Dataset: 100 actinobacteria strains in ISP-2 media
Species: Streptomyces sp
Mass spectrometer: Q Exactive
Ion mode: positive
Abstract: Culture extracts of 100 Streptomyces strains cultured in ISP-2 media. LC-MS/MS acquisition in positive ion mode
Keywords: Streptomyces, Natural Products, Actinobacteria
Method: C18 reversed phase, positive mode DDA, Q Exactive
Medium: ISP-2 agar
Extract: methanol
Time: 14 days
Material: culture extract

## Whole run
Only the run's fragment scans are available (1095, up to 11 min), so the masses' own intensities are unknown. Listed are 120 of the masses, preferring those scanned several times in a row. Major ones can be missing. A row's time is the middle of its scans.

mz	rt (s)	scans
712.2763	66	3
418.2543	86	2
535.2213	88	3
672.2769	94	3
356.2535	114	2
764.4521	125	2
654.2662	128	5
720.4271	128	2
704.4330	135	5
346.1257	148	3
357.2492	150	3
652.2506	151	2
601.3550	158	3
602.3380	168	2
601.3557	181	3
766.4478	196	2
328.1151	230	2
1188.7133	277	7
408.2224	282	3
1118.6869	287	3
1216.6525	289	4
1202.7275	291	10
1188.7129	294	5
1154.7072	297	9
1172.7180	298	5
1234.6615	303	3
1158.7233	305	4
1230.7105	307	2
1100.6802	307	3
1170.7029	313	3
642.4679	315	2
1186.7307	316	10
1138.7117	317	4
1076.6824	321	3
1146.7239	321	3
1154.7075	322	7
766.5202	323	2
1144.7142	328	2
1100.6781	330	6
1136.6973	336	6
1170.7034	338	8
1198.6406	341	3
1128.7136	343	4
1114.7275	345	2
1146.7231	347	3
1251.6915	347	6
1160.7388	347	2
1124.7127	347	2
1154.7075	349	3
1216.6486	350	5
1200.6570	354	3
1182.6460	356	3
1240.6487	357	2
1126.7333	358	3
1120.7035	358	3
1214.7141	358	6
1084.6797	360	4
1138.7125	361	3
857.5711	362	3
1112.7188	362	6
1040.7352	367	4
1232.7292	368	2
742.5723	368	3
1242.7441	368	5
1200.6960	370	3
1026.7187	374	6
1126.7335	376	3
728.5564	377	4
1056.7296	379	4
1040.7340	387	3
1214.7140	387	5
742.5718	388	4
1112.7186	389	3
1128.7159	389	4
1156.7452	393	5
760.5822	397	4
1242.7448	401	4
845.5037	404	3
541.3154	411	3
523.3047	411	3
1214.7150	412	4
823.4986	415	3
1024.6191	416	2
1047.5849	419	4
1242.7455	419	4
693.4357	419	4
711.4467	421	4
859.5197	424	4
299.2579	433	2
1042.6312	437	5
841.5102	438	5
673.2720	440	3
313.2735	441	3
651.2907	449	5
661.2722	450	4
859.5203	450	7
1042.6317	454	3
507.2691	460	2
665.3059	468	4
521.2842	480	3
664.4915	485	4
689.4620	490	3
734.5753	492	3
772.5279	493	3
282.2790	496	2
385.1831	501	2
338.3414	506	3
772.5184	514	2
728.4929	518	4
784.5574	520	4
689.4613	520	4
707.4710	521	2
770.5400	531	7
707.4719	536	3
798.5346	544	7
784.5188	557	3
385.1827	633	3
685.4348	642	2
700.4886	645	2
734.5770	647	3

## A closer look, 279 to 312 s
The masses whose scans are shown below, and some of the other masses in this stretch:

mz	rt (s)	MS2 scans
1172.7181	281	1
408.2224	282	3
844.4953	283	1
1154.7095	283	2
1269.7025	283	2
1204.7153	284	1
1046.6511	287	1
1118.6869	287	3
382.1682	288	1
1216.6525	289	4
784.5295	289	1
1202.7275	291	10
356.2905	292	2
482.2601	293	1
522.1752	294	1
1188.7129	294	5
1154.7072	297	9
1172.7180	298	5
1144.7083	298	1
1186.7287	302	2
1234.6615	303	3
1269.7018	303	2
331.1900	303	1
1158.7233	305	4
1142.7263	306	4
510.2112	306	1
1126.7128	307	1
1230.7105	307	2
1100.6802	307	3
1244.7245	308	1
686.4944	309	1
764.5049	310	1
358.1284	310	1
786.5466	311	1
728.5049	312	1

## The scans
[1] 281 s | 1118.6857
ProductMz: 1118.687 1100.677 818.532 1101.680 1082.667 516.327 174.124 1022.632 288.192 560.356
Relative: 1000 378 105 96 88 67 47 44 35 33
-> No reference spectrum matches. No formula scored well. Neutral losses: H2O to 1100.677, 2 H2O to 1082.667.

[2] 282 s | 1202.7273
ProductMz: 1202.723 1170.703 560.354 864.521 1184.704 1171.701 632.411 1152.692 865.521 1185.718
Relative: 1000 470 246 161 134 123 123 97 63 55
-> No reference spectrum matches. No formula scored well. Neutral losses: CH4O to 1170.703.

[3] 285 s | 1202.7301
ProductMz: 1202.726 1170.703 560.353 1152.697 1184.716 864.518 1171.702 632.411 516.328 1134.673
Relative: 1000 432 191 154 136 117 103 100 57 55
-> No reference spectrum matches. No formula scored well. Neutral losses: CH4O to 1170.703.

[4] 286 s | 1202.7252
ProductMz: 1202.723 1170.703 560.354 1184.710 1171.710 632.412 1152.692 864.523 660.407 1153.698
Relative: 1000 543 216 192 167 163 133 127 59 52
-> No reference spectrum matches. No formula scored well.

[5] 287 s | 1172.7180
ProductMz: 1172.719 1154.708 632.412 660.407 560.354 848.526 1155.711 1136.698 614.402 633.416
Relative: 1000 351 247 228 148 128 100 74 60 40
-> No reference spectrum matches. No formula scored well. Neutral losses: H2O to 1154.708, 2 H2O to 1136.698.

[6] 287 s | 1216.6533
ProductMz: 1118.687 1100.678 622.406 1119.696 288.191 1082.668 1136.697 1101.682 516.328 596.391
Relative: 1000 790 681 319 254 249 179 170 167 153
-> Best ion formula, uncertain: C63H98N3O18S+. This ion alone may not settle the call. Confidence 0.56.
Peaks:
  m/z 288.191 C13H26N3O4+
  m/z 1082.668 C60H96N3O12S+
  m/z 1100.678 C60H98N3O13S+
  m/z 1118.687 C63H96N3O14+ (loss of H2O4S)
  m/z 1119.696 C63H97N3O14+•
  m/z 1136.697 C63H98N3O15+ (loss of SO3)

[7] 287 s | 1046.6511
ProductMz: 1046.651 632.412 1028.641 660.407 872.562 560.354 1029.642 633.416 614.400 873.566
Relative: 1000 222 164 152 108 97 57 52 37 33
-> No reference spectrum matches. No formula scored well. Neutral losses: H2O to 1028.641.

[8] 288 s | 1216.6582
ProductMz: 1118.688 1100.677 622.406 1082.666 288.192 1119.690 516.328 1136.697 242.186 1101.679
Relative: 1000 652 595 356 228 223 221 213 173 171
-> Best ion formula, uncertain: C63H98N3O18S+. This ion alone may not settle the call. Confidence 0.68.
Peaks:
  m/z 242.186 C12H24N3O2+
  m/z 288.192 C13H26N3O4+
  m/z 1118.688 C63H96N3O14+ (loss of H2O4S)
  m/z 1136.697 C63H98N3O15+ (loss of SO3)

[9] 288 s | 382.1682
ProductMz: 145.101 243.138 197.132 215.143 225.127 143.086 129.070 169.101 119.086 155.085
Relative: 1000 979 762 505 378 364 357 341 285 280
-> Ion formula C19H28NO5S+; adduct and structure open. Confidence 0.98.
Peaks:
  m/z 119.086 C9H11+
  m/z 129.070 C10H9+
  m/z 143.086 C11H11+
  m/z 145.101 C11H13+
  m/z 155.085 C12H11+
  m/z 169.101 C13H13+
  m/z 197.132 C15H17+
  m/z 215.143 C15H19O+
  m/z 225.127 C16H17O+
  m/z 243.138 C16H19O2+

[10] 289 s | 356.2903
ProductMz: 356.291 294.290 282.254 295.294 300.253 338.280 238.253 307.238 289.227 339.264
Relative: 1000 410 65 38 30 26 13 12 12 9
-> C19H38N3O3+; most likely C19H37N3O3 as [M+H]+. No structure assigned. Confidence 0.89.
Peaks:
  m/z 282.254 C16H32N3O+ (loss of C3H6O2)
  m/z 294.290 C18H36N3+ (loss of CH2O3)
  m/z 300.253 C17H34NO3+ (loss of C2H4N2)
  m/z 338.280 C19H36N3O2+ (loss of H2O)
  m/z 356.291 C19H38N3O3+ (precursor)

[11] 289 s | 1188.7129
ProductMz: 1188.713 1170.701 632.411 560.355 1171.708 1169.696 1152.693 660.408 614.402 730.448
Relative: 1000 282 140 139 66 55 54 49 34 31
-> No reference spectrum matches. No formula scored well. Neutral losses: H2O to 1170.701, 2 H2O to 1152.693.

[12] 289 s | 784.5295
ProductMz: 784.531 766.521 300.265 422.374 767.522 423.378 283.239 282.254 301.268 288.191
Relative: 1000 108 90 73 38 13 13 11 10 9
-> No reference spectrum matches. No formula scored well. Neutral losses: H2O to 766.521.

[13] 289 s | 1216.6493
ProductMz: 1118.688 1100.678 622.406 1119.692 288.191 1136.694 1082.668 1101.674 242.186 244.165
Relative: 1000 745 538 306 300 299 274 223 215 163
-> Best ion formula, uncertain: C63H98N3O18S+. This ion alone may not settle the call. Confidence 0.63.
Peaks:
  m/z 242.186 C12H24N3O2+
  m/z 244.165 C11H22N3O3+
  m/z 288.191 C13H26N3O4+
  m/z 1100.678 C60H98N3O13S+
  m/z 1101.674 C61H97O17+
  m/z 1118.688 C63H96N3O14+ (loss of H2O4S)

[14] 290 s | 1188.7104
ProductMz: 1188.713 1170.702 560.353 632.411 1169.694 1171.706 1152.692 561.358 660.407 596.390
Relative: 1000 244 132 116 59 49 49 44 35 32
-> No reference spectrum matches. No formula scored well. Neutral losses: H2O to 1170.702, 2 H2O to 1152.692.

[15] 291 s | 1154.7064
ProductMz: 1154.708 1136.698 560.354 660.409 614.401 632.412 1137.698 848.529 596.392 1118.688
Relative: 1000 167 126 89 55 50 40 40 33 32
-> Best ion formula, uncertain: C63H100N3O16+. This scan alone may not settle the call. Confidence 0.71.
Peaks:
  m/z 1118.688 C63H96N3O14+ (loss of 2 H2O)
  m/z 1136.698 C63H98N3O15+ (loss of H2O)
  m/z 1154.708 C63H100N3O16+ (precursor)

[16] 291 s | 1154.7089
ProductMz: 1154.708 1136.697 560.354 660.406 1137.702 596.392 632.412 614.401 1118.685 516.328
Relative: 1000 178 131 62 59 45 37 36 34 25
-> Best ion formula, uncertain: C63H100N3O16+. This scan alone may not settle the call.

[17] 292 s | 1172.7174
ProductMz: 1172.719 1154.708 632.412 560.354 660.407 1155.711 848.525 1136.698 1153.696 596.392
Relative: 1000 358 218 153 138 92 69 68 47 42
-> Best ion formula, uncertain: C63H102N3O17+. This ion alone may not settle the call. Confidence 0.53.
Peaks:
  m/z 660.407 C32H58N3O11+
  m/z 848.525 C45H74N3O12+
  m/z 1136.698 C63H98N3O15+ (loss of 2 H2O)
  m/z 1154.708 C63H100N3O16+ (loss of H2O)
  m/z 1172.719 C63H102N3O17+ (precursor)

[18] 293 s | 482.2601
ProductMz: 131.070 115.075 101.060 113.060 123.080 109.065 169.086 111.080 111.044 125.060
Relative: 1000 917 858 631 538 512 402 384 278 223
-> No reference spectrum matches. Tentative formulas, best first: C21H40NO11+ 0.71; C22H44NO6S2+ 0.10. Top candidate: [M+NH4]+ of C21H36O11. Under C21H40NO11+: fragments: 169.086 C9H13O3+, 131.070 C6H11O3+, 125.060 C7H9O2+, 123.080 C8H11O+, 115.075 C6H11O2+, 113.060 C6H9O2+, 111.080 C7H11O+, 111.044 C6H7O2+, 109.065 C7H9O+, 101.060 C5H9O2+.

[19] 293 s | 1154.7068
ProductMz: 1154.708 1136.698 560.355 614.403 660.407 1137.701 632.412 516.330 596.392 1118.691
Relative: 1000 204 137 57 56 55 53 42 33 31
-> Best ion formula, uncertain: C63H100N3O16+.

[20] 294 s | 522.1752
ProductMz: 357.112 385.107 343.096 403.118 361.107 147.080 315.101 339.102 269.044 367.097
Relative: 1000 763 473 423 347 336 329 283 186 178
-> C28H28NO9+; most likely C28H27NO9 as [M+H]+. No structure assigned. Confidence 0.83.
Peaks:
  m/z 147.080 C10H11O+
  m/z 269.044 C15H9O5+
  m/z 315.101 C21H15O3+
  m/z 339.102 C23H15O3+
  m/z 343.096 C22H15O4+
  m/z 357.112 C23H17O4+
  m/z 361.107 C22H17O5+
  m/z 385.107 C24H17O5+
  m/z 403.118 C24H19O6+

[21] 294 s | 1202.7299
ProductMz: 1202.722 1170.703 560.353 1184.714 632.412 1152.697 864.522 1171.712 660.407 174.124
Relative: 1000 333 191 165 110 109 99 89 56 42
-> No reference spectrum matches. No formula scored well. Neutral losses: CH4O to 1170.703.

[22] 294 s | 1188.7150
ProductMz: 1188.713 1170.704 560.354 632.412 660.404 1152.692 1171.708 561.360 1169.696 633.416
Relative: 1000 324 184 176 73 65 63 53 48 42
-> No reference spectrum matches. No formula scored well. Neutral losses: H2O to 1170.704, 2 H2O to 1152.692.

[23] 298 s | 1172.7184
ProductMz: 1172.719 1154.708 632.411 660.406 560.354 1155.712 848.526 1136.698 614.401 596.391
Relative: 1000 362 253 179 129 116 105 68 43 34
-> Best ion formula, uncertain: C63H102N3O17+. This ion alone may not settle the call. Confidence 0.63.
Peaks:
  m/z 660.406 C32H58N3O11+
  m/z 848.526 C45H74N3O12+
  m/z 1136.698 C63H98N3O15+ (loss of 2 H2O)
  m/z 1154.708 C63H100N3O16+ (loss of H2O)
  m/z 1172.719 C63H102N3O17+ (precursor)

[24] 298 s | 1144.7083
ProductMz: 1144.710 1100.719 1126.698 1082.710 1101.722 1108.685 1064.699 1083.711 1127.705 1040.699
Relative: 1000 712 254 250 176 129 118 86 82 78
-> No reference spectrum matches. No formula scored well. Neutral losses: H2O to 1126.698, 2 H2O to 1108.685, CO2 to 1100.719.

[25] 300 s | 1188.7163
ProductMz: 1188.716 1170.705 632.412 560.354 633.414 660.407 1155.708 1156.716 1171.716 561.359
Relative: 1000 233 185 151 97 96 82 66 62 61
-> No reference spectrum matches. No formula scored well. Neutral losses: H2O to 1170.705.

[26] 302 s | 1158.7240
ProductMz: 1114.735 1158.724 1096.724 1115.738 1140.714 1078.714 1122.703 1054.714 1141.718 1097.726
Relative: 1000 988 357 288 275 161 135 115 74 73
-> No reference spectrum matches. No formula scored well. Neutral losses: H2O to 1140.714, 2 H2O to 1122.703, CO2 to 1114.735.

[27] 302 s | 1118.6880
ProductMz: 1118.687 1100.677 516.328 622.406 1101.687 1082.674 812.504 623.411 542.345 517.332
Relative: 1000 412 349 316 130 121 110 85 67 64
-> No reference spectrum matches. No formula scored well. Neutral losses: H2O to 1100.677.

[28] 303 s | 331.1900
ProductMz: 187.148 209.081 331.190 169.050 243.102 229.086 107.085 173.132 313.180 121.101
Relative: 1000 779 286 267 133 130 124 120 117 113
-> Ion formula C20H27O4+; adduct and structure open. Confidence 1.00.
Peaks:
  m/z 107.085 C8H11+
  m/z 121.101 C9H13+
  m/z 169.050 C8H9O4+
  m/z 173.132 C13H17+
  m/z 187.148 C14H19+
  m/z 209.081 C11H13O4+
  m/z 229.086 C14H13O3+
  m/z 243.102 C15H15O3+ (loss of C5H12O)
  m/z 313.180 C20H25O3+ (loss of H2O)
  m/z 331.190 C20H27O4+ (precursor)

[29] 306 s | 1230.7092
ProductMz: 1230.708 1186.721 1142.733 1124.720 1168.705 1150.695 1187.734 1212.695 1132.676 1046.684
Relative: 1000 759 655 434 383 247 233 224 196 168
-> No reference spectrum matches. No formula scored well. Neutral losses: H2O to 1212.695, CO2 to 1186.721.

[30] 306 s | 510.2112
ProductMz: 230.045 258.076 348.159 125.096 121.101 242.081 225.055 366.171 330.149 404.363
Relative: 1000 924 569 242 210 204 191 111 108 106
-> [M+H]+ of C28H31NO8; probably Hygrocin D, CCC1C=CC(O)C(C)OC(=O)C(C)=CC2C(=O)NC3=CC(=O)c4c(cc(C)c(O)c4C(=O)CC1)C32O or a near isomer. Confidence 0.76.
Peaks:
  m/z 121.101 C9H13+
  m/z 125.096 C8H13O+
  m/z 225.055 C14H9O3+
  m/z 230.045 C12H8NO4+
  m/z 242.081 C14H12NO3+
  m/z 258.076 C14H12NO4+
  m/z 330.149 C22H20NO2+
  m/z 348.159 C22H22NO3+
  m/z 366.171 C22H24NO4+

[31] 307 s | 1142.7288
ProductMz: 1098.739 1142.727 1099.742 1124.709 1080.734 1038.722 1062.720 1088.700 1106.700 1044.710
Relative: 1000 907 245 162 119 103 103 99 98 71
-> [M+H]+ of C59H103N3O18; a weak lead is Niphimycin, CNC(=N)NCCCC=CCCCC(C)CC(C)C1OC(=O)C(C)C(O)C=CC(C)C(O)CC(O)C(C)C(O)CCC(C)C(O)CC2(O)OC(CC(OC(=O)CC(=O)O)CC(O)CC(O)C(C)C(O)C=CC=CC1C)CC(O)C2O or something close to it. Confidence 0.52. Likely class: Macrolides and analogues.
Peaks:
  m/z 1038.722 C56H100N3O14+
  m/z 1044.710 C58H98N3O13+
  m/z 1062.720 C58H100N3O14+ (loss of CH4O4)
  m/z 1080.734 C58H102N3O15+ (loss of CH2O3)
  m/z 1088.700 C59H98N3O15+ (loss of 3 H2O)
  m/z 1098.739 C58H104N3O16+ (loss of CO2)
  m/z 1142.727 C59H104N3O18+ (precursor)
Possible structures for C59H103N3O18 [M+H]+ (probability):
  Niphimycin, CNC(=N)NCCCC=CCCCC(C)CC(C)C1OC(=O)C(C)C(O)C=CC(C)C(O)CC(O)C(C)C(O)CCC(C)C(O)CC2(O)OC(CC(OC(=O)CC(=O)O)CC(O)CC(O)C(C)C(O)C=CC=CC1C)CC(O)C2O: 0.25
  Scopafungin, CC(CCCC=CCCCN(C)C(=N)N)CC(C)C1OC(=O)C(C)C(O)C=CC(C)C(O)C(C)C(O)C(C)C(O)CCCC(O)CC2(O)OC(CC(OC(=O)CC(=O)O)CC(O)CC(O)C(C)C(O)C=CC=CC1C)CC(O)C2O: 0.21
  niphimycin C, CN=C(N)NCCCC=CCCCC(C)CC(C)C1OC(=O)C(C)C(O)C=CC(C)C(O)CC(O)C(C)C(O)CCC(C)C(O)CC2(O)OC(CC(O)CC(OC(=O)CC(=O)O)CC(O)C(C)C(O)C=CC=CC1C)CC(O)C2O: 0.11
  something else: 0.43

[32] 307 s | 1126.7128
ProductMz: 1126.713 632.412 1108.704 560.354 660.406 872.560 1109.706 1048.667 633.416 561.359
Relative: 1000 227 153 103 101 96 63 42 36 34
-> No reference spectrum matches. No formula scored well. Neutral losses: H2O to 1108.704, C6H6 to 1048.667.

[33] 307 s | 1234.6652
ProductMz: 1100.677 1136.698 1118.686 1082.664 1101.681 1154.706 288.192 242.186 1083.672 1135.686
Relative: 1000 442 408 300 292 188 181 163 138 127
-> Best ion formula, uncertain: C63H100N3O19S+. Confidence 0.78.
Peaks:
  m/z 242.186 C12H24N3O2+
  m/z 288.192 C13H26N3O4+
  m/z 1118.686 C60H98N2O17+•
  m/z 1135.686 C60H99N2O18+ (loss of C3HNOS)
  m/z 1136.698 C63H98N3O15+ (loss of H2O4S)
  m/z 1154.706 C63H100N3O16+ (loss of SO3)

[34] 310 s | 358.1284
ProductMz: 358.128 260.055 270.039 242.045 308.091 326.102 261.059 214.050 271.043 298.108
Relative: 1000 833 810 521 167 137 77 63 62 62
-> C19H20NO6+; most likely C19H19NO6 as [M+H]+. No structure assigned. Confidence 0.75.
Peaks:
  m/z 214.050 C12H8NO3+
  m/z 242.045 C13H8NO4+
  m/z 260.055 C13H10NO5+ (loss of C6H10O)
  m/z 270.039 C14H8NO5+ (loss of C5H12O)
  m/z 298.108 C17H16NO4+ (loss of C2H4O2)
  m/z 308.091 C18H14NO4+
  m/z 326.102 C18H16NO5+ (loss of CH4O)
  m/z 358.128 C19H20NO6+ (precursor)

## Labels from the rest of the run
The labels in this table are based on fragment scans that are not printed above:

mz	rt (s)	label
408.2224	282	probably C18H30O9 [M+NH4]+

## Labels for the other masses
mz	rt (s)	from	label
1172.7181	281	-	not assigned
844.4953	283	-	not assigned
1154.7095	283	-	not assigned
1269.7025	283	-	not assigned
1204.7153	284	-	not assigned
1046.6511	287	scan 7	not assigned
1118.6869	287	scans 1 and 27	not assigned
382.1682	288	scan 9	C19H28NO5S+
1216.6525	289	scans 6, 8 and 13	tentatively C63H98N3O18S+
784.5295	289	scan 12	not assigned
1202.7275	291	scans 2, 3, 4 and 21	not assigned
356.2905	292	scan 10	probably C19H37N3O3 [M+H]+
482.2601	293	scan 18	not assigned
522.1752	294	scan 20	probably C28H27NO9 [M+H]+
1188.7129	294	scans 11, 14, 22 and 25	not assigned
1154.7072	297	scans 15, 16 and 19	tentatively C63H100N3O16+
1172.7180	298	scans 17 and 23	tentatively C63H102N3O17+
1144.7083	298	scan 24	not assigned
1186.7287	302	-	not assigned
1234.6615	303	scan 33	tentatively C63H100N3O19S+
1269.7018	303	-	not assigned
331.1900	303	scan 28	C20H27O4+
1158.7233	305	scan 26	not assigned
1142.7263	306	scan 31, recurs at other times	tentatively Niphimycin or an isomer, C59H103N3O18 [M+H]+ (perhaps background, or a peak's tail)
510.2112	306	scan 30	likely Hygrocin D or an isomer, C28H31NO8 [M+H]+
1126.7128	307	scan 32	not assigned
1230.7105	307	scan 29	not assigned
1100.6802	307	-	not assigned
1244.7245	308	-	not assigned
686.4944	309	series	likely a PEG-type polymer or detergent, one of a series 44.026 Da apart in neutral mass
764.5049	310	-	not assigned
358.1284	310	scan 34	probably C19H19NO6 [M+H]+
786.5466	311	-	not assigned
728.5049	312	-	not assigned